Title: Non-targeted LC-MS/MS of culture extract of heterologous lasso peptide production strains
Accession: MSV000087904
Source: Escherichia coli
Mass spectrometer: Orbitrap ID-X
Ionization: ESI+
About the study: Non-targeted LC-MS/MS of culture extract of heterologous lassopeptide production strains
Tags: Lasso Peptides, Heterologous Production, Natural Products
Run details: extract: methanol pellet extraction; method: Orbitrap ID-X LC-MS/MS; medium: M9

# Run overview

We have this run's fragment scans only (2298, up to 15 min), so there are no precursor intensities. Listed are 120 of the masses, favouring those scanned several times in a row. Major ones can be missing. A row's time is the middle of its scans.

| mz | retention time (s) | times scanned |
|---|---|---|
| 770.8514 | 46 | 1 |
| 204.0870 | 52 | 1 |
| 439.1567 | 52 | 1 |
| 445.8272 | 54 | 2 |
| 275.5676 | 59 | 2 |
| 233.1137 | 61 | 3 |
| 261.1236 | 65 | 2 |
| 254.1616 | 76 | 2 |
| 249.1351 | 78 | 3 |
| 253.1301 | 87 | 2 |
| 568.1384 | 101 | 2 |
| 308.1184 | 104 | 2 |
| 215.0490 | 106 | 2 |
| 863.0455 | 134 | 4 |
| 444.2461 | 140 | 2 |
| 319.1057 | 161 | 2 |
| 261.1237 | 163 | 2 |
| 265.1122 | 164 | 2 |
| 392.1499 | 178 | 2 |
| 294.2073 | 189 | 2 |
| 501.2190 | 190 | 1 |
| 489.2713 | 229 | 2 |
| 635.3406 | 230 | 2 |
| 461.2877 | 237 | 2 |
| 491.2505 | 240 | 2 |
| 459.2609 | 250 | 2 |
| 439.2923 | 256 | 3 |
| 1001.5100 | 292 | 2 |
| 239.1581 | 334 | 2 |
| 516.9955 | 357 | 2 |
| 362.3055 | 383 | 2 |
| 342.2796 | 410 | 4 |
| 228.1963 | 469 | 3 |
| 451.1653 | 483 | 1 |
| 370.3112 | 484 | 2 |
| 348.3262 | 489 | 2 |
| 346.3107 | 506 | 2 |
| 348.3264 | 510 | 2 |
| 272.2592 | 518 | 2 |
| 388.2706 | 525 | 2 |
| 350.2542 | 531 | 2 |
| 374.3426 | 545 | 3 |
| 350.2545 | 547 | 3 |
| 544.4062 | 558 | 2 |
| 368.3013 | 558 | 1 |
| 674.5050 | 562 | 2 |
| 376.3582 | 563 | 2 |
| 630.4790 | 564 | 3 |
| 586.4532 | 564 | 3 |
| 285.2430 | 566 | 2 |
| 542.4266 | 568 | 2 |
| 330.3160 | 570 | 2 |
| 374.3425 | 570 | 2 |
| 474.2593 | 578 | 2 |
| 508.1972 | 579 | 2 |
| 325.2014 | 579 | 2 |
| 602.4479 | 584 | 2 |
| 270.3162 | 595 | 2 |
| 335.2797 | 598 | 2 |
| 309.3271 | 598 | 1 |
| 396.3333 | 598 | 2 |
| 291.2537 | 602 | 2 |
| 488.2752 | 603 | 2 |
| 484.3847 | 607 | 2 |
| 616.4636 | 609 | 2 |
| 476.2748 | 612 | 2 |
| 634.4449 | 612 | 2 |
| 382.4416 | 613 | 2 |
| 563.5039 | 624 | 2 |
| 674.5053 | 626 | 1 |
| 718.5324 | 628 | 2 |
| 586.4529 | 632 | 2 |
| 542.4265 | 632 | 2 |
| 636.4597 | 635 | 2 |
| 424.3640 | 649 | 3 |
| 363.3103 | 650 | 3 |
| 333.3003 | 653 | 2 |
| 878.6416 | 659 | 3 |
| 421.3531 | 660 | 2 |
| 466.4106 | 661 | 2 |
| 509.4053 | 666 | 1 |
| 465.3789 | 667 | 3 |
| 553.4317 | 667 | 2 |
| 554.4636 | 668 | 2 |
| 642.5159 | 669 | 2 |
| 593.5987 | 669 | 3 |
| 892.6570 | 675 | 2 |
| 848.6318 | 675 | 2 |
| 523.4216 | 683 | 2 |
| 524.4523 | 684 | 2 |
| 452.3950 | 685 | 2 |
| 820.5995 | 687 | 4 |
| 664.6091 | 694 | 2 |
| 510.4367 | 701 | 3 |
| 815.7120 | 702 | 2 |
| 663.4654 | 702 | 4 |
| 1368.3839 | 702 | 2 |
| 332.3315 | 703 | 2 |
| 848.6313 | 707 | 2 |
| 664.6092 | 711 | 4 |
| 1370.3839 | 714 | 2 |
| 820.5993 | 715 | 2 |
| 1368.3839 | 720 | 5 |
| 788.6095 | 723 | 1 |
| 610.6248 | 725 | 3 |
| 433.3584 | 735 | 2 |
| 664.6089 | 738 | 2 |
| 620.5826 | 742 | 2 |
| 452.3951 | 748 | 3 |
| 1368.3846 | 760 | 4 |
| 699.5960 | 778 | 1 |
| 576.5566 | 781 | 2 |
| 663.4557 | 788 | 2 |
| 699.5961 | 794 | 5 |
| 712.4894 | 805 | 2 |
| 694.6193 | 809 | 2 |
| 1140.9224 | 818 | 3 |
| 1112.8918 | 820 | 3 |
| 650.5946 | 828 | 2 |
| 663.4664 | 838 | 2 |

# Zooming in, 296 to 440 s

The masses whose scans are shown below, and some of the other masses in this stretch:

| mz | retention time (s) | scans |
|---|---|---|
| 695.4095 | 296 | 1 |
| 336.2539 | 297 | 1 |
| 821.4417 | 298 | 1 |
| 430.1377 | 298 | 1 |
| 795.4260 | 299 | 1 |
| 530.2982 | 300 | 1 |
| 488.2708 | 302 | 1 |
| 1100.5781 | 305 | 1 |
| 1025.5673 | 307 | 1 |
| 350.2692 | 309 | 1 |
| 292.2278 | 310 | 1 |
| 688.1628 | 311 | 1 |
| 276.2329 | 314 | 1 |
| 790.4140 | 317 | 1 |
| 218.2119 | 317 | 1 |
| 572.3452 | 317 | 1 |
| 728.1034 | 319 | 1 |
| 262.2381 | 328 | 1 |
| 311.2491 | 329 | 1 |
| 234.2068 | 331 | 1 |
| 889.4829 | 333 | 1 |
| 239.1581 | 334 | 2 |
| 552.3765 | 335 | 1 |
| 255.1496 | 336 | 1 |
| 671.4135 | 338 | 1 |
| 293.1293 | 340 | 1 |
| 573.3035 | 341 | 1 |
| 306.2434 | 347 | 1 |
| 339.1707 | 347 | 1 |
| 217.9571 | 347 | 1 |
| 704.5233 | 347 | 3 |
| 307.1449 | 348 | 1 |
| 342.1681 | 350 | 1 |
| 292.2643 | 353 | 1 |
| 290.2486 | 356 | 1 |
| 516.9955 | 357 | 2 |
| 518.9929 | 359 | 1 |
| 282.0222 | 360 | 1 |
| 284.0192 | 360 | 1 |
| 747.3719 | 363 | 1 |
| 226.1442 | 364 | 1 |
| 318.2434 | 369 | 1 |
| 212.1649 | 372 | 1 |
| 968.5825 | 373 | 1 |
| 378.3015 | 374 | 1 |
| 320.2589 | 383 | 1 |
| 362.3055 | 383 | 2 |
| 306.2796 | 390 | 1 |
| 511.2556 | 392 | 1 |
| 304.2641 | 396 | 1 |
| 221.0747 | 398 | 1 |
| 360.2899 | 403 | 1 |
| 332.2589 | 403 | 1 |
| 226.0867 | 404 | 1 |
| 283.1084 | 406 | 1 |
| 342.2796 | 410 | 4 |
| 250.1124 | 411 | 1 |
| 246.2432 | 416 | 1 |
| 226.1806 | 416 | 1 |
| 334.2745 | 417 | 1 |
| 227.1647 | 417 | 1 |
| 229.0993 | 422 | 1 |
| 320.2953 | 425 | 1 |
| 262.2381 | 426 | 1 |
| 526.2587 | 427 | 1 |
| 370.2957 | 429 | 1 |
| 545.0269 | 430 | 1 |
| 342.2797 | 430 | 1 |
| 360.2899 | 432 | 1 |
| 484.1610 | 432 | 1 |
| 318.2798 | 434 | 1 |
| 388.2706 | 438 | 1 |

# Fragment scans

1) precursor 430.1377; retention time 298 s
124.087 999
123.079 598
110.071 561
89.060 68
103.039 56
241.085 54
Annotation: Candidate ion formulas, none certain: C22H21N3NaO5+, score 0.20. By mass alone: 124.087 C6H10N3+, 110.071 C5H8N3+, 103.039 C4H7O3+, 89.060 C4H9O2+.

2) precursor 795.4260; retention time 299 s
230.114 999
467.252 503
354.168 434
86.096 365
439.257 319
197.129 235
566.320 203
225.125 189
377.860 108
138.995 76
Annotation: Likely formula C36H58N8O12 ([M+H]+, ion C36H59N8O12+). Estimated probability 0.72.
Peak formulas, by exact mass: 86.096 C5H12N+; 354.168 C17H20N7O2+; 467.252 C23H31N8O3+

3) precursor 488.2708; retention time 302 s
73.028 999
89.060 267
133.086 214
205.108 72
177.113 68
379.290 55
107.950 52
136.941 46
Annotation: Ion formula probably C20H42NO12+. Estimated probability 0.59.
Structure candidates for C20H38O12 [M+NH4]+, most likely first: O=COCCOCCOCCOCCOCCOCCOCCOCCOCCOC=O (in silico): 12%; O=C(O)CCOCCOCCOCCOCCOCCOCCOCCOCCC(=O)O: 7%; something else: 81%
Peak formulas, by exact mass: 73.028 C3H5O2+; 89.060 C4H9O2+; 133.086 C6H13O3+; 205.108 C9H17O5+

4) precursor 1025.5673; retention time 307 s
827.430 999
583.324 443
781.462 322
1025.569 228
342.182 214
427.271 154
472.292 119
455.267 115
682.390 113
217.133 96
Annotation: Ion formula probably C50H77N10O13+. Estimated probability 0.55.
Peak formulas, by exact mass: 217.133 C13H17N2O+; 342.182 C19H24N3O3+; 427.271 C24H35N4O3+; 1025.569 C50H77N10O13+ precursor

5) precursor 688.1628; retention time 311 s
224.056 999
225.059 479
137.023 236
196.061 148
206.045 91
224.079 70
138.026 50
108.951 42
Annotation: [M+H]+ of C30H29N3O16; best candidate, uncertain: apo-Enterobactin, O=C(NC(COC(=O)C(COC(=O)C(CO)NC(=O)c1cccc(O)c1O)NC(=O)c1cccc(O)c1O)C(=O)O)c1cccc(O)c1O. Estimated probability 0.68. Class: Peptidomimetics.
Structure candidates for C30H29N3O16 [M+H]+, most likely first: apo-Enterobactin, O=C(NC(COC(=O)C(COC(=O)C(CO)NC(=O)c1cccc(O)c1O)NC(=O)c1cccc(O)c1O)C(=O)O)c1cccc(O)c1O: 68%; O=C(NC(CO)C(=O)N(C(=O)c1cccc(O)c1O)C(CO)C(=O)N(C(=O)c1cccc(O)c1O)C(CO)C(=O)O)c1cccc(O)c1O: 6%; O=C(NC(CO)C(=O)OCC(NC(=O)c1cccc(O)c1O)C(=O)OC(=O)C(CO)NC(=O)c1cccc(O)c1O)c1cccc(O)c1O: 5%; something else: 21%
Peak formulas, by exact mass: 137.023 C7H5O3+; 196.061 C9H10NO4+; 206.045 C10H8NO4+; 224.056 C10H10NO5+

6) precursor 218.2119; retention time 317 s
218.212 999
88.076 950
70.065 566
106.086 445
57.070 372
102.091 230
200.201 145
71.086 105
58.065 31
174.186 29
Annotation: [M+H]+ of C12H27NO2; best candidate, uncertain: 2-[2-hydroxyethyl(octyl)amino]ethanol, CCCCCCCCN(CCO)CCO. Estimated probability 0.60. Class: Organonitrogen compounds.
Structure candidates, most likely first: 2-[2-hydroxyethyl(octyl)amino]ethanol, CCCCCCCCN(CCO)CCO as [M+H]+: 60%; Dodecanoic acid, CCCCCCCCCCCC(=O)O as [M+NH4]+: 7%; something else: 33%
Peak formulas, by exact mass: 57.070 C4H9+; 70.065 C4H8N+; 71.086 C5H11+; 88.076 C4H10NO+; 102.091 C5H12NO+; 106.086 C4H12NO2+; 200.201 C12H26NO+ (loss of H2O); 218.212 C12H28NO2+ precursor

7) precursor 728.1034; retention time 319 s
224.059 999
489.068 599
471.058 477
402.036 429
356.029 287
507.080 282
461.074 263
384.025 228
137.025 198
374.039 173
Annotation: Candidate ion formulas, none certain: C20H31N3O24P+, score 0.29.

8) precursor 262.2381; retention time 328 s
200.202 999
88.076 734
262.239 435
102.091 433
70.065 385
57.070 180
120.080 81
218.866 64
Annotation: [M+H]+ of C14H31NO3; best candidate, uncertain: 2-[2-(2-hydroxyethoxy)ethyl-octylamino]ethanol, CCCCCCCCN(CCO)CCOCCO. Estimated probability 0.69. Class: Organonitrogen compounds.
Structure candidates for C14H31NO3 [M+H]+, most likely first: 2-[2-(2-hydroxyethoxy)ethyl-octylamino]ethanol, CCCCCCCCN(CCO)CCOCCO: 69%; something else: 31%
Peak formulas, by exact mass: 57.070 C4H9+; 70.065 C4H8N+; 88.076 C4H10NO+; 102.091 C5H12NO+; 200.202 C12H26NO+ (loss of C2H6O2); 262.239 C14H32NO3+ precursor

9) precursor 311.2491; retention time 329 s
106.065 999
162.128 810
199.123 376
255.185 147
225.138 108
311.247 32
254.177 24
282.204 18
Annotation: [M+H]+ of C21H30N2; best candidate, uncertain: N-butan-2-yl-4-[[4-(butan-2-ylamino)phenyl]methyl]aniline, CCC(C)Nc1ccc(Cc2ccc(NC(C)CC)cc2)cc1. Estimated probability 0.69. Class: Benzene and substituted derivatives.
Structure candidates for C21H30N2 [M+H]+, most likely first: N-butan-2-yl-4-[[4-(butan-2-ylamino)phenyl]methyl]aniline, CCC(C)Nc1ccc(Cc2ccc(NC(C)CC)cc2)cc1: 69%; 4-[(4-amino-3-butan-2-ylphenyl)methyl]-2-butan-2-ylaniline, CCC(C)c1cc(Cc2ccc(N)c(C(C)CC)c2)ccc1N: 4%; something else: 27%
Peak formulas, by exact mass: 106.065 C7H8N+; 162.128 C11H16N+; 199.123 C13H15N2+; 225.138 C15H17N2+ (loss of C6H14); 255.185 C17H23N2+ (loss of C4H8); 311.247 C21H31N2+ precursor

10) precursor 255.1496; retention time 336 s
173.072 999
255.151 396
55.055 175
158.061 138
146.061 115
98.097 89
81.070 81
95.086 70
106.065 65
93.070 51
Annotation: Likely formula C16H18N2O ([M+H]+, ion C16H19N2O+).

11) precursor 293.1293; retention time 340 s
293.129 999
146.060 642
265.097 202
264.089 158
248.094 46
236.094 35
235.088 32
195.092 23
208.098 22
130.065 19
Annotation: Candidate ion formulas, none certain: C18H17N2O2+, score 0.82. The first would be C18H16N2O2 as [M+H]+. Assuming C18H17N2O2+: assigned product ions: 265.097 C16H13N2O2+, 146.060 C9H8NO+. Precursor loses C2H4 to 265.097.

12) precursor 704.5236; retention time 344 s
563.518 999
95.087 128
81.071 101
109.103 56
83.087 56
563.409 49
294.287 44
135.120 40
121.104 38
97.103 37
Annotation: Likely formula C38H74NO8P ([M+H]+, ion C38H75NO8P+). Estimated probability 0.86. Class: Glycerophospholipids.
Structure candidates for C38H74NO8P [M+H]+, most likely first: CCCCCCCCCCCCCCCC(=O)OCC(COP(=O)(O)OCCN)OC(=O)CCCCCCCC1CC1CCCCCC: 11%; CCCCCCCCCCCCCCCC(=O)OC(COC(=O)CCCCCCCC1CC1CCCCCC)COP(=O)(O)OCCN: 5%; something else: 84%
Peak formulas, by exact mass: 563.409 C30H60O7P+

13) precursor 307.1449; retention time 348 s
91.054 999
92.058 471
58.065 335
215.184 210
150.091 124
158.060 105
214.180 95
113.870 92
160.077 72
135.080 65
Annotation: Candidate ion formulas, none certain: C19H19N2O2+, score 0.79. The first would be C19H18N2O2 as [M+H]+. Assuming C19H19N2O2+: assigned product ions: 158.060 C10H8NO+, 150.091 C9H12NO+, 135.080 C9H11O+, 91.054 C7H7+, 58.065 C3H8N+.

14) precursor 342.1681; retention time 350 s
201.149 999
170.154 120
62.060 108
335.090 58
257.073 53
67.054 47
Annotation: Probably LPE 8:0, C13H28NO7P, as [M+H]+. Estimated probability 0.70.
Peak formulas, by exact mass: 62.060 C2H8NO+; 67.054 C5H7+; 170.154 C10H20NO+; 201.149 C11H21O3+

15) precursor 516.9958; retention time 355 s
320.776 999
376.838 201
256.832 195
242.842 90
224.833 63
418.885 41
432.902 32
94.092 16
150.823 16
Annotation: Likely inorganic or metal-containing ion. Estimated probability 0.80.

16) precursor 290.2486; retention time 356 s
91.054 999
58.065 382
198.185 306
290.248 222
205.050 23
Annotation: Likely formula C19H32NO ([M]+, ion C19H32NO+). Estimated probability 0.86. Class: Benzene and substituted derivatives.
Structure candidates for C19H32NO [M]+, most likely first: CC(=O)CCCCCCCC[N+](C)(C)Cc1ccccc1 (in silico): 23%; something else: 77%
Peak formulas, by exact mass: 58.065 C3H8N+; 91.054 C7H7+; 198.185 C12H24NO+ (loss of C7H8); 290.248 C19H32NO+ precursor

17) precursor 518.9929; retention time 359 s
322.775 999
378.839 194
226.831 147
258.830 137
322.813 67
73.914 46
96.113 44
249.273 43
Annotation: Likely inorganic or metal-containing ion. Estimated probability 0.80.

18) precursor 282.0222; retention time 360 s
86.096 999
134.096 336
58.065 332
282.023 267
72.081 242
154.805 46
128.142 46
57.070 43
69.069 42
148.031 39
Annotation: [M+H]+ of C11H14Cl3NO; best candidate, uncertain: Prochloraz BTS40348, CCCNCCOc1c(Cl)cc(Cl)cc1Cl. Estimated probability 0.60.
Structure candidates for C11H14Cl3NO [M+H]+, most likely first: Prochloraz BTS40348, CCCNCCOc1c(Cl)cc(Cl)cc1Cl: 60%; something else: 40%
Peak formulas, by exact mass: 57.070 C4H9+; 58.065 C3H8N+; 69.069 C5H9+; 72.081 C4H10N+; 86.096 C5H12N+; 134.096 C9H12N+; 282.023 C11H15Cl3NO+ precursor

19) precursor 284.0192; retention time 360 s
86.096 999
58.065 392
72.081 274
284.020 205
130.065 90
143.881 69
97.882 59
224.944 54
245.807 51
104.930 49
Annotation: By mass alone: 72.081 C4H10N+, 58.065 C3H8N+.

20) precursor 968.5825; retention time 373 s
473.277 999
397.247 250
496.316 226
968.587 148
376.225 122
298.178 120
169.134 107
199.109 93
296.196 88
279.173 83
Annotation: Likely formula C49H77N9O11 ([M+H]+, ion C49H78N9O11+). Estimated probability 0.91. Class: Polypeptides.
Structure candidates for C49H77N9O11 [M+H]+, most likely first: CC(C)CC(NC(=O)C(Cc1ccccc1)NC(=O)C1CCCN1C(=O)C1CCCN1C(=O)C(NC(=O)C(NC(=O)C(NC(=O)C1CCCN1C(=O)C(N)C(C)O)C(C)C)C(C)C)C(C)C)C(=O)O: 29%; something else: 71%
Peak formulas, by exact mass: 169.134 C9H17N2O+; 296.196 C15H26N3O3+; 968.587 C49H78N9O11+ precursor

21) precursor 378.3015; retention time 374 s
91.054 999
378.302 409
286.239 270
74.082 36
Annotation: The ion is C23H40NO3+. Estimated probability 0.97.
Peak formulas, by exact mass: 91.054 C7H7+; 378.302 C23H40NO3+ precursor

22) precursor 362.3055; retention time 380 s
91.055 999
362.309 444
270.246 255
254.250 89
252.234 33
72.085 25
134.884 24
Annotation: The ion is C23H40NO2+. A better scan would help confirm this. Estimated probability 0.97.
Structure candidates for C23H40NO2 [M]+, most likely first: C[N+](C)(CCCCCCCCCCCCCC(=O)O)Cc1ccccc1: 27%; something else: 73%
Peak formulas, by exact mass: 91.055 C7H7+; 362.309 C23H40NO2+ precursor

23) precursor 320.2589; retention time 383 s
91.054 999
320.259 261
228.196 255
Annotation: Likely formula C20H34NO2 ([M]+, ion C20H34NO2+). Estimated probability 0.94. Class: Benzene and substituted derivatives.
Structure candidates for C20H34NO2 [M]+, most likely first: C[N+](C)(CCCCCCCCCCC(=O)O)Cc1ccccc1 (in silico): 17%; something else: 83%
Peak formulas, by exact mass: 91.054 C7H7+; 228.196 C13H26NO2+ (loss of C7H8); 320.259 C20H34NO2+ precursor

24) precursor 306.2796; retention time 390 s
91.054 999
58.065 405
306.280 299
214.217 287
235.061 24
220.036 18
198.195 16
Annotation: Likely formula C20H36NO ([M]+, ion C20H36NO+). Estimated probability 0.84. Class: Benzene and substituted derivatives.
Structure candidates for C20H36NO [M]+, most likely first: CCCCCCCCCCCC[N+](C)(O)Cc1ccccc1 (in silico): 7%; C[N+](C)(CCCCCCCCCCCO)Cc1ccccc1 (in silico): 6%; something else: 87%
Peak formulas, by exact mass: 58.065 C3H8N+; 91.054 C7H7+; 214.217 C13H28NO+ (loss of C7H8); 306.280 C20H36NO+ precursor

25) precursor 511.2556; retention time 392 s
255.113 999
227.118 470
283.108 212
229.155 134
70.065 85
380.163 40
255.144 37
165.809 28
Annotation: Likely formula C27H34N4O6 ([M+H]+, ion C27H35N4O6+). Estimated probability 0.94.
Peak formulas, by exact mass: 70.065 C4H8N+; 227.118 C14H15N2O+; 229.155 C11H21N2O3+; 255.113 C15H15N2O2+; 283.108 C16H15N2O3+

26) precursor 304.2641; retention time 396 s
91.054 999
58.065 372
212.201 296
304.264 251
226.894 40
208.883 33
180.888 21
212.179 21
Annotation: Likely formula C20H34NO ([M]+, ion C20H34NO+). Estimated probability 0.95. Class: Benzene and substituted derivatives.
Structure candidates for C20H34NO [M]+, most likely first: CC(=O)CCCCCCCCC[N+](C)(C)Cc1ccccc1 (in silico): 22%; something else: 78%
Peak formulas, by exact mass: 58.065 C3H8N+; 91.054 C7H7+; 212.201 C13H26NO+ (loss of C7H8); 304.264 C20H34NO+ precursor

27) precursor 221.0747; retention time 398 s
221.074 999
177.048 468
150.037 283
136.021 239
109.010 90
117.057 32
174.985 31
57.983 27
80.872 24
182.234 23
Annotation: Best structure, with high confidence: 2-(4-Morpholinyl)benzothiazole, c1ccc2sc(N3CCOCC3)nc2c1 (C11H12N2OS, [M+H]+). Estimated probability 0.92. Class: Benzothiazoles.
Structure candidates for C11H12N2OS [M+H]+, most likely first: 2-(4-Morpholinyl)benzothiazole, c1ccc2sc(N3CCOCC3)nc2c1: 92%; something else: 8%
Peak formulas, by exact mass: 109.010 C6H5S+; 136.021 C7H6NS+ from *c1nc2ccccc2s1; 150.037 C8H8NS+ (loss of C3H5NO); 177.048 C9H9N2S+ (loss of C2H4O); 221.074 C11H13N2OS+ precursor

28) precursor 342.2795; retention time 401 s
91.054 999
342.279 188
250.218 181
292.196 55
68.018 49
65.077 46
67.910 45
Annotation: The ion is C23H36NO+. Estimated probability 0.91.
Peak formulas, by exact mass: 91.054 C7H7+; 342.279 C23H36NO+ precursor

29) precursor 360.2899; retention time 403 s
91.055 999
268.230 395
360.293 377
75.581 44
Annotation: The ion is C23H38NO2+. Estimated probability 1.00. Class: Benzene and substituted derivatives.
Peak formulas, by exact mass: 91.055 C7H7+; 360.293 C23H38NO2+ precursor

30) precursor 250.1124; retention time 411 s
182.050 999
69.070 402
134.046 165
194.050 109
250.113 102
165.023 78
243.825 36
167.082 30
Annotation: [M+H]+ of C11H15N5S; best candidate, uncertain: N-(3-methylbut-2-enyl)-2-methylsulfanyl-7H-purin-6-amine, CSc1nc(NCC=C(C)C)c2[nH]cnc2n1. Estimated probability 0.61.
Structure candidates for C11H15N5S [M+H]+, most likely first: N-(3-methylbut-2-enyl)-2-methylsulfanyl-7H-purin-6-amine, CSc1nc(NCC=C(C)C)c2[nH]cnc2n1: 61%; something else: 39%
Peak formulas, by exact mass: 69.070 C5H9+; 134.046 C5H4N5+; 165.023 C6H5N4S+ (loss of C5H11N); 182.050 C6H8N5S+ (loss of C5H8); 250.113 C11H16N5S+ precursor

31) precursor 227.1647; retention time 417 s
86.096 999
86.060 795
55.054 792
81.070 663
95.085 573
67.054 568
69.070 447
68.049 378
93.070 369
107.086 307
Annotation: By mass alone: 107.086 C8H11+, 95.085 C7H11+, 93.070 C7H9+, 81.070 C6H9+, 69.070 C5H9+, 67.054 C5H7+, 55.054 C4H7+.

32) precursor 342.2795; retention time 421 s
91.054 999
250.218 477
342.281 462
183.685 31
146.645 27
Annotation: The ion is C23H36NO+. Estimated probability 0.99.
Peak formulas, by exact mass: 91.054 C7H7+; 342.281 C23H36NO+ precursor

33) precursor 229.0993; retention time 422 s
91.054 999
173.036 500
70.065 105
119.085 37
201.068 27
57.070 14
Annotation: Precursor loses C4H8 to 173.036. By mass alone: 91.054 C7H7+, 70.065 C4H8N+.

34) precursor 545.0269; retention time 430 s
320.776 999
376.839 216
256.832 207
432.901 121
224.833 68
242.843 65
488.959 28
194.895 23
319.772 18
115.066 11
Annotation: Likely inorganic or metal-containing ion. Estimated probability 0.80.

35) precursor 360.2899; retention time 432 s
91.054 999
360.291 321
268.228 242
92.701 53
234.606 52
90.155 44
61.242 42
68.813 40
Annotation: The ion is C23H38NO2+. Estimated probability 1.00. Class: Benzene and substituted derivatives.
Peak formulas, by exact mass: 91.054 C7H7+; 268.228 C16H30NO2+ (loss of C7H8); 360.291 C23H38NO2+ precursor

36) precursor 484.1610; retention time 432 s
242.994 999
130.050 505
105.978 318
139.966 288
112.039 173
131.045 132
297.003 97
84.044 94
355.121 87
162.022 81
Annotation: By mass alone: 130.050 C5H8NO3+, 112.039 C5H6NO2+, 84.044 C4H6NO+.

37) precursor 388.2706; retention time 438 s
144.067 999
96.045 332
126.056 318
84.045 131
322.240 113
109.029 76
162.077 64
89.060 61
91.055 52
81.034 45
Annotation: Ion formula probably C20H38NO6+. May be an in-source fragment.

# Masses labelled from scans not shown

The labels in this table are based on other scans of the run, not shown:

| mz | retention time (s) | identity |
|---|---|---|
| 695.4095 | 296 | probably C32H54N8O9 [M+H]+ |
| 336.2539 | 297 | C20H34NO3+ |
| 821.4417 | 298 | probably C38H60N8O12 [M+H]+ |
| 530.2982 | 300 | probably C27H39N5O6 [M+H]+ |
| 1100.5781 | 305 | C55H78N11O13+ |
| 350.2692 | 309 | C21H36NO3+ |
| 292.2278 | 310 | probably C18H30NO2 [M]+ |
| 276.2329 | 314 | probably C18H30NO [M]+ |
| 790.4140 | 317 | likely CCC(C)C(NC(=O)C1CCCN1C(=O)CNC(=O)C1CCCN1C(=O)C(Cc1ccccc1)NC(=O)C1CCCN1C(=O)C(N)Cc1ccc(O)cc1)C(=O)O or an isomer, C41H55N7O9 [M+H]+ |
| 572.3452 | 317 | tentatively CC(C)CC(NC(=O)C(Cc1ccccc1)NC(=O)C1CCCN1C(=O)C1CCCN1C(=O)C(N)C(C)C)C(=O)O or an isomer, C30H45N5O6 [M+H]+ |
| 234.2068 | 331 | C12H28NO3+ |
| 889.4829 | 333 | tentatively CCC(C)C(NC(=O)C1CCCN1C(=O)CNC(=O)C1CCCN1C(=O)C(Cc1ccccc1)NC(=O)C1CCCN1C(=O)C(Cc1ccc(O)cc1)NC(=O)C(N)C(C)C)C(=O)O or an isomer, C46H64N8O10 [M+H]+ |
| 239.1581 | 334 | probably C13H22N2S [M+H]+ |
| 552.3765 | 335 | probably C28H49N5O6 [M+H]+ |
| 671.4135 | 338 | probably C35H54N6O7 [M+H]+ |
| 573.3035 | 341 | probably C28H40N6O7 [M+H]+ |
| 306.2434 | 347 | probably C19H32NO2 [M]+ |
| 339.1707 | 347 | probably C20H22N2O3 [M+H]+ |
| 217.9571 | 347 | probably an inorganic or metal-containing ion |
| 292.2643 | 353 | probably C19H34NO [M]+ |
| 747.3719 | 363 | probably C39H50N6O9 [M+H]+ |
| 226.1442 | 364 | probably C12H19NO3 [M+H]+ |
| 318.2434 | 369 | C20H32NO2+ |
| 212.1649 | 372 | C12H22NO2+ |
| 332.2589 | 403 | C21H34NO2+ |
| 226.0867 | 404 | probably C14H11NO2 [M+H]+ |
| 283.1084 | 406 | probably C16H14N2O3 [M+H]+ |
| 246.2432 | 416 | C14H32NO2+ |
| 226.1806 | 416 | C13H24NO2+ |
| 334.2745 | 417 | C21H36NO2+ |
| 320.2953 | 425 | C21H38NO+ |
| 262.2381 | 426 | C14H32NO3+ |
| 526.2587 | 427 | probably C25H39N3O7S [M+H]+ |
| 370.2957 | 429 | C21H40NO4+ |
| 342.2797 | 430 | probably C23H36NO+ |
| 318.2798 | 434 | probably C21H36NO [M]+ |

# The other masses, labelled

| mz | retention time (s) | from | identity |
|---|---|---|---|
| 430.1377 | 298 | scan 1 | unknown |
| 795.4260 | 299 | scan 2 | probably C36H58N8O12 [M+H]+ |
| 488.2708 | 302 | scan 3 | tentatively C20H42NO12+ |
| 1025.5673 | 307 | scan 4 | tentatively C50H77N10O13+ |
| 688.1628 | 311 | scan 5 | tentatively apo-Enterobactin, C30H29N3O16 [M+H]+ |
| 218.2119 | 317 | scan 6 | tentatively 2-[2-hydroxyethyl(octyl)amino]ethanol, C12H27NO2 [M+H]+, usually a lab contaminant |
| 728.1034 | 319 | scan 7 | unknown |
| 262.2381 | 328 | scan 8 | tentatively 2-[2-(2-hydroxyethoxy)ethyl-octylamino]ethanol, C14H31NO3 [M+H]+, usually a lab contaminant |
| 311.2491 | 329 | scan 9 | tentatively N-butan-2-yl-4-[[4-(butan-2-ylamino)phenyl]methyl]aniline, C21H30N2 [M+H]+, usually a lab contaminant |
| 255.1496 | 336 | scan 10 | probably C16H18N2O [M+H]+ |
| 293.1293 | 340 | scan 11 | unknown |
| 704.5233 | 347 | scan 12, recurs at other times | probably C38H74NO8P [M+H]+ (perhaps background, or a peak's tail) |
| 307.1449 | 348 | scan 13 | unknown |
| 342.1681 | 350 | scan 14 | likely LPE 8:0, C13H28NO7P [M+H]+, often an added standard |
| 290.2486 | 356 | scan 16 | probably C19H32NO [M]+ |
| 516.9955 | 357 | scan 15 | probably an inorganic or metal-containing ion |
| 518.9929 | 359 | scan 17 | probably an inorganic or metal-containing ion |
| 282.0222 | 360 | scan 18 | tentatively Prochloraz BTS40348, C11H14Cl3NO [M+H]+ |
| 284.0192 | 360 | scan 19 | unknown |
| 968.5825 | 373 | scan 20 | probably C49H77N9O11 [M+H]+ |
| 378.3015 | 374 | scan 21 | C23H40NO3+ |
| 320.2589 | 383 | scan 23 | probably C20H34NO2 [M]+ |
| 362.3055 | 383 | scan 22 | probably C23H40NO2+ |
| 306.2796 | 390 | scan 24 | probably C20H36NO [M]+ |
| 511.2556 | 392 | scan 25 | probably C27H34N4O6 [M+H]+ |
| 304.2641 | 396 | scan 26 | probably C20H34NO [M]+ |
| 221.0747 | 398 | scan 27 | 2-(4-Morpholinyl)benzothiazole, C11H12N2OS [M+H]+, usually a lab contaminant |
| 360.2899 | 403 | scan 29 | C23H38NO2+ |
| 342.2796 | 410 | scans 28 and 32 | C23H36NO+ |
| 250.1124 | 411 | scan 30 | tentatively N-(3-methylbut-2-enyl)-2-methylsulfanyl-7H-purin-6-amine, C11H15N5S [M+H]+ |
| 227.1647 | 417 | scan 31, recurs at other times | unknown (perhaps background, or a peak's tail) |
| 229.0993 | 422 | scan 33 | unknown |
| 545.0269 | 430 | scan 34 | probably an inorganic or metal-containing ion |
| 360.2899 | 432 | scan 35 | C23H38NO2+ |
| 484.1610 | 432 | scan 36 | unknown |
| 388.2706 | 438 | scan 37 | tentatively C20H38NO6+ |